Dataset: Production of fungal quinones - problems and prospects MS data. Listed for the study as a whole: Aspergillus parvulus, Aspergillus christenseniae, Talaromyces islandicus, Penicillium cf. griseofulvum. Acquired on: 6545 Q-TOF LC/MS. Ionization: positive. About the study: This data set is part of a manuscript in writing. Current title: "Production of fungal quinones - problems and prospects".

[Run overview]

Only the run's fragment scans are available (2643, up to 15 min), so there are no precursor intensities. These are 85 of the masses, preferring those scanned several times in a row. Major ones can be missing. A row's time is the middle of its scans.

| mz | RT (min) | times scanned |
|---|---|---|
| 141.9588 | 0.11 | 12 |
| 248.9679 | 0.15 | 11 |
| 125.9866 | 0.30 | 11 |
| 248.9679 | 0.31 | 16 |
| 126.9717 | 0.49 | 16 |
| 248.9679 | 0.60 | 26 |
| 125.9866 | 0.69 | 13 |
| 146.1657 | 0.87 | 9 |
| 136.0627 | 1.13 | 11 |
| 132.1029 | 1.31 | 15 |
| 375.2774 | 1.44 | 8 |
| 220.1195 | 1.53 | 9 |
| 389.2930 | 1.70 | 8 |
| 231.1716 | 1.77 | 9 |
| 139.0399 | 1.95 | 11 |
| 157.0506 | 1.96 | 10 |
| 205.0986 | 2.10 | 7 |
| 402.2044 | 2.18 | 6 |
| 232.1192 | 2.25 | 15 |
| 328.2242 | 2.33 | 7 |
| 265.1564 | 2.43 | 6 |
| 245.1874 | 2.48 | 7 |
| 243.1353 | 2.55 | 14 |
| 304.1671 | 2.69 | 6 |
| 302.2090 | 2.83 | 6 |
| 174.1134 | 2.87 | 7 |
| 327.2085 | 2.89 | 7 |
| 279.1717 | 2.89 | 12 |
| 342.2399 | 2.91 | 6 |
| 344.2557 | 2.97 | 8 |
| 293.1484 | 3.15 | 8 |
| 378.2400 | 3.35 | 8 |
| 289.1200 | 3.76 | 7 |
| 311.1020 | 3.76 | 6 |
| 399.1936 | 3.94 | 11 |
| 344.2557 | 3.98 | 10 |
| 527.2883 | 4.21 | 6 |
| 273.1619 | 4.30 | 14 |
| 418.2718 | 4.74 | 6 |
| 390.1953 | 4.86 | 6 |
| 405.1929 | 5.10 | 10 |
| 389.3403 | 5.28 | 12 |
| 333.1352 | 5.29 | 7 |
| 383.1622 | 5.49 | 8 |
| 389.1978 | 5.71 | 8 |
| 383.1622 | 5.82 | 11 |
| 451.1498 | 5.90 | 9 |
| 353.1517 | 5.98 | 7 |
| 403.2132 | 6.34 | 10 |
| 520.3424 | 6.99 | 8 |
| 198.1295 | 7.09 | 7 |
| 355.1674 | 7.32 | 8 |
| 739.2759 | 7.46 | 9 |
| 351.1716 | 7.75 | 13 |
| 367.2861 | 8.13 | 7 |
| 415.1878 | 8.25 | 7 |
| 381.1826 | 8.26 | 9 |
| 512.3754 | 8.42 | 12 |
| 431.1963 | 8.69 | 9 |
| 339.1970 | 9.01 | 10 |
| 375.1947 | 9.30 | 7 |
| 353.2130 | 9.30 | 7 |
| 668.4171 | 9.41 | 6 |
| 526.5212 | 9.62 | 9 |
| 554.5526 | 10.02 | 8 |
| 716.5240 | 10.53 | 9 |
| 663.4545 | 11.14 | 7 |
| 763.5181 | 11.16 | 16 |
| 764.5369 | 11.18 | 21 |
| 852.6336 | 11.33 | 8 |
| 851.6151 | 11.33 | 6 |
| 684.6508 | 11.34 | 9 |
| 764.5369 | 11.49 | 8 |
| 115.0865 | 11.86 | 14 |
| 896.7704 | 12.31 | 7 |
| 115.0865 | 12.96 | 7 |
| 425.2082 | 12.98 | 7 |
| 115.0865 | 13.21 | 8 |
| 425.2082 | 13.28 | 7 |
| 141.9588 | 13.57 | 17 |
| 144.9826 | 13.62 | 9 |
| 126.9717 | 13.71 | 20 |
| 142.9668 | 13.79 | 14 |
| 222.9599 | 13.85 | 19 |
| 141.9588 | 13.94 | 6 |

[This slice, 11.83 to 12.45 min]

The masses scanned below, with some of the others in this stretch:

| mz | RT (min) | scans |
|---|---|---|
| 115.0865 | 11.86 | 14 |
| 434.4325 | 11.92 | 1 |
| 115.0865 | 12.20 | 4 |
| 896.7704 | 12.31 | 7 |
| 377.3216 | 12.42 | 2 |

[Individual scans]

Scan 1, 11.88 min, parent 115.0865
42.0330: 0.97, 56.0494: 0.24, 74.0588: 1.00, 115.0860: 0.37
Best ion formula, uncertain: C5H11N2O+. This scan alone may not settle the call.
Peak formulas, by exact mass: m/z 42.0330 C2H4N+; m/z 56.0494 C3H6N+; m/z 74.0588 C3H8NO+; m/z 115.0860 precursor

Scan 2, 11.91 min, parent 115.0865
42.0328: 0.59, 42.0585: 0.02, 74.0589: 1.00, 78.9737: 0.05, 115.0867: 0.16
Best ion formula, uncertain: C5H11N2O+. This scan alone may not settle the call.
Peak formulas, by exact mass: m/z 42.0328 C2H4N+; m/z 74.0589 C3H8NO+; m/z 115.0867 precursor

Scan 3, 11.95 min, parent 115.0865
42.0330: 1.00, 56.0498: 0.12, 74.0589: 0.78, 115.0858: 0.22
Best ion formula, uncertain: C5H11N2O+. This scan alone may not settle the call.
Peak formulas, by exact mass: m/z 42.0330 C2H4N+; m/z 56.0498 C3H6N+; m/z 74.0589 C3H8NO+; m/z 115.0858 precursor

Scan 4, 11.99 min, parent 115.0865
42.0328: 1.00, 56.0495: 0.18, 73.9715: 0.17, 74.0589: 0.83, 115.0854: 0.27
Best ion formula, uncertain: C5H11N2O+. This scan alone may not settle the call.
Peak formulas, by exact mass: m/z 42.0328 C2H4N+; m/z 56.0495 C3H6N+; m/z 74.0589 C3H8NO+; m/z 115.0854 precursor

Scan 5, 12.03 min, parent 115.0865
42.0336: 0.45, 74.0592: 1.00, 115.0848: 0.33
Best ion formula, uncertain: C5H11N2O+. This scan alone may not settle the call.
Peak formulas, by exact mass: m/z 42.0336 C2H4N+; m/z 74.0592 C3H8NO+

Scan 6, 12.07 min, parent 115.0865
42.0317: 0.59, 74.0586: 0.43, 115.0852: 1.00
Best ion formula, uncertain: C5H11N2O+. This scan alone may not settle the call.

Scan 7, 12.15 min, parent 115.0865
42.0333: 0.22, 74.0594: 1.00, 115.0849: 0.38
Best ion formula, uncertain: C5H11N2O+. This scan alone may not settle the call.
Peak formulas, by exact mass: m/z 42.0333 C2H4N+; m/z 74.0594 C3H8NO+; m/z 115.0849 precursor

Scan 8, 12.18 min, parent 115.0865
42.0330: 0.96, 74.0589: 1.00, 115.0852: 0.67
Best ion formula, uncertain: C5H11N2O+. This scan alone may not settle the call.
Peak formulas, by exact mass: m/z 42.0330 C2H4N+; m/z 74.0589 C3H8NO+; m/z 115.0852 precursor

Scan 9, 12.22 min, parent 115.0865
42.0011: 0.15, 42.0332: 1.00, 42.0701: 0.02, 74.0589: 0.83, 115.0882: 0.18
Best ion formula, uncertain: C5H11N2O+.
Peak formulas, by exact mass: m/z 42.0332 C2H4N+; m/z 74.0589 C3H8NO+

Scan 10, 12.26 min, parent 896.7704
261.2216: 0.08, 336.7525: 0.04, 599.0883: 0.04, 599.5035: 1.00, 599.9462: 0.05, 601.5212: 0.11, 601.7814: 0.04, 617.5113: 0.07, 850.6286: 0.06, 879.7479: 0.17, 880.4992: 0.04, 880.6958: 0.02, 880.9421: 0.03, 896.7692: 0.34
Level 3: TG 54:6 | C57H98O6 | [M+NH4]+. Sum composition; the individual chains are not resolved.
Peak formulas, by exact mass: m/z 261.2216 C18H29O+; m/z 599.5035 C39H67O4+; m/z 601.5212 C39H69O4+; m/z 617.5113 C39H69O5+; m/z 896.7692 precursor

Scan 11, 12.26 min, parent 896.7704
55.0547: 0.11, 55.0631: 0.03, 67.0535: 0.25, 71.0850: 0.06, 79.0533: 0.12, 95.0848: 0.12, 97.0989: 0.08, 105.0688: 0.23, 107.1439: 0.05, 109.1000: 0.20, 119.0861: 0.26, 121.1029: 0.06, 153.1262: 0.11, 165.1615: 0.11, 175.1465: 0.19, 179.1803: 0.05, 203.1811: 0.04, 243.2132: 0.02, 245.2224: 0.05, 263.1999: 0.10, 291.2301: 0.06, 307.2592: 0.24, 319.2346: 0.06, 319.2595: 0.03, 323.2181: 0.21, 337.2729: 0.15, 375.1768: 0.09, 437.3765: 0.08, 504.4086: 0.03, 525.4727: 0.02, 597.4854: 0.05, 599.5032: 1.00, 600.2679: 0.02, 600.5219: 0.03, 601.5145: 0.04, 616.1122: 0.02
Lipid: TG 54:6 (C57H98O6, [M+NH4]+).
Peak formulas, by exact mass: m/z 55.0547 C4H7+; m/z 67.0535 C5H7+; m/z 71.0850 C5H11+; m/z 79.0533 C6H7+; m/z 95.0848 C7H11+; m/z 105.0688 C8H9+; m/z 109.1000 C8H13+; m/z 119.0861 C9H11+; m/z 153.1262 C10H17O+; m/z 175.1465 C13H19+; m/z 263.1999 C17H27O2+; m/z 291.2301 C19H31O2+; m/z 337.2729 C21H37O3+; m/z 375.1768 C21H27O6+; m/z 437.3765 C31H49O+; m/z 597.4854 C39H65O4+; m/z 599.5032 C39H67O4+; m/z 601.5145 C39H69O4+

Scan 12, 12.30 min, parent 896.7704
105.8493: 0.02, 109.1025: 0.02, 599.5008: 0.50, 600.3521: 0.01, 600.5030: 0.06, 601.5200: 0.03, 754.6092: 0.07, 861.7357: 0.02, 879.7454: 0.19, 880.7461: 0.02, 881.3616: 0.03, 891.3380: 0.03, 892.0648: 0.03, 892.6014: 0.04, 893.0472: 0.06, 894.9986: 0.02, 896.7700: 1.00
Level 3: TG 54:6 | C57H98O6 | [M+NH4]+.
Peak formulas, by exact mass: m/z 599.5008 C39H67O4+; m/z 601.5200 C39H69O4+; m/z 754.6092 C48H82O6+•; m/z 879.7454 C57H99O6+; m/z 896.7700 precursor

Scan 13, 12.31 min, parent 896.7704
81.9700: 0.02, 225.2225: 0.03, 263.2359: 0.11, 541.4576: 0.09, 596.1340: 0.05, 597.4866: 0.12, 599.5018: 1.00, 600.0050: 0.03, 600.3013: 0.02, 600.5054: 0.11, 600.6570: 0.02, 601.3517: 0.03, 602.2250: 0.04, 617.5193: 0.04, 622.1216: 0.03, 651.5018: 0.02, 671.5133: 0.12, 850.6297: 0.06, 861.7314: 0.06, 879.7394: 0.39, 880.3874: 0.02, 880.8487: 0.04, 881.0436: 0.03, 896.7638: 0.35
[M+NH4]+ of TG 54:6, C57H98O6 (rule-based lipid annotation).
Peak formulas, by exact mass: m/z 263.2359 C18H31O+; m/z 541.4576 C36H61O3+; m/z 597.4866 C39H65O4+; m/z 599.5018 C39H67O4+; m/z 671.5133 C41H69NO6+•; m/z 861.7314 C57H97O5+; m/z 879.7394 C57H99O6+; m/z 896.7638 precursor

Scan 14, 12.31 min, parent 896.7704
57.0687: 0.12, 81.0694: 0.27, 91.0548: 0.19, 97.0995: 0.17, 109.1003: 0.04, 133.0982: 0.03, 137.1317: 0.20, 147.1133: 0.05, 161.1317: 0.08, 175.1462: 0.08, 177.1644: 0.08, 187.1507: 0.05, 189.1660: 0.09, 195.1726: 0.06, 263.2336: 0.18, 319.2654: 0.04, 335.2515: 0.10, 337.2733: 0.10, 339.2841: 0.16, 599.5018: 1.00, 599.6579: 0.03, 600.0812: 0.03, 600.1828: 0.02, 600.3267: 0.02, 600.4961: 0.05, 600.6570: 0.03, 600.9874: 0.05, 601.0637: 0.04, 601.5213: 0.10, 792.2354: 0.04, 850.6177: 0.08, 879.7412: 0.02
[M+NH4]+ of TG 54:6, C57H98O6 (rule-based lipid annotation).
Peak formulas, by exact mass: m/z 57.0687 C4H9+; m/z 81.0694 C6H9+; m/z 91.0548 C7H7+; m/z 109.1003 C8H13+; m/z 137.1317 C10H17+; m/z 161.1317 C12H17+; m/z 177.1644 C13H21+; m/z 195.1726 C13H23O+; m/z 337.2733 C21H37O3+; m/z 599.5018 C39H67O4+; m/z 600.4961 C38H66NO4+; m/z 601.5213 C39H69O4+

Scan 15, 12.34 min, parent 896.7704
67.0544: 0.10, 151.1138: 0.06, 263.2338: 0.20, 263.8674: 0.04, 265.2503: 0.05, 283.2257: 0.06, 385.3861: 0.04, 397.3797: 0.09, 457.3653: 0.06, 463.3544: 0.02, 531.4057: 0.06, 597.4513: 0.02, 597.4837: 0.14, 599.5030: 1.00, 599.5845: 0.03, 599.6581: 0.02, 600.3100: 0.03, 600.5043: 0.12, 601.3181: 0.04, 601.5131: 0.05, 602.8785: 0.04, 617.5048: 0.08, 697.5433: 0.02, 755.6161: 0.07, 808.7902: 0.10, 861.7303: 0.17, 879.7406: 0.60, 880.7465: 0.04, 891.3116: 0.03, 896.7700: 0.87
triacylglycerol; TG 54:6; C57H98O6; [M+NH4]+.
Peak formulas, by exact mass: m/z 67.0544 C5H7+; m/z 265.2503 C18H33O+; m/z 283.2257 C17H31O3+; m/z 397.3797 C29H49+; m/z 457.3653 C30H49O3+; m/z 531.4057 C33H55O5+; m/z 597.4837 C39H65O4+; m/z 599.5030 C39H67O4+; m/z 601.5131 C39H69O4+; m/z 755.6161 C48H83O6+; m/z 808.7902 C55H102NO2+; m/z 861.7303 C57H97O5+; m/z 879.7406 C57H99O6+; m/z 896.7700 precursor

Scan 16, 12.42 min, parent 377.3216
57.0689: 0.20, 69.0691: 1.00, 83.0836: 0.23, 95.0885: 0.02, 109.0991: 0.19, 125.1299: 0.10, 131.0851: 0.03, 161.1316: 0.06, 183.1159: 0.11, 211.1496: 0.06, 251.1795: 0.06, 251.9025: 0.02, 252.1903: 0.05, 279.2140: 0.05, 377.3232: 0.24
The ion is C28H41+. This scan alone may not settle the call.
Peak formulas, by exact mass: m/z 57.0689 C4H9+; m/z 69.0691 C5H9+; m/z 161.1316 C12H17+; m/z 183.1159 C14H15+; m/z 251.1795 C19H23+; m/z 377.3232 precursor

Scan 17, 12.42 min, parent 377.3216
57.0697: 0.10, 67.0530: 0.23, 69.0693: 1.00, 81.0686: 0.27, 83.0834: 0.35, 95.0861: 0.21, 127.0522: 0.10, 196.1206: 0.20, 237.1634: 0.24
The ion is C28H41+.
Peak formulas, by exact mass: m/z 57.0697 C4H9+; m/z 67.0530 C5H7+; m/z 69.0693 C5H9+; m/z 81.0686 C6H9+; m/z 95.0861 C7H11+; m/z 237.1634 C18H21+

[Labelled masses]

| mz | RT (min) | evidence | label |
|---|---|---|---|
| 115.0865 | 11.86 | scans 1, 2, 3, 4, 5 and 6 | tentatively C5H11N2O+ |
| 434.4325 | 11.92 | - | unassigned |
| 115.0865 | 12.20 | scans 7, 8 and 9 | tentatively C5H11N2O+ |
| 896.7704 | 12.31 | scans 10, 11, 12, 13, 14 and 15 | TG 54:6, C57H98O6 [M+NH4]+ |
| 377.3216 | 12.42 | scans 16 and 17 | probably C28H41+ |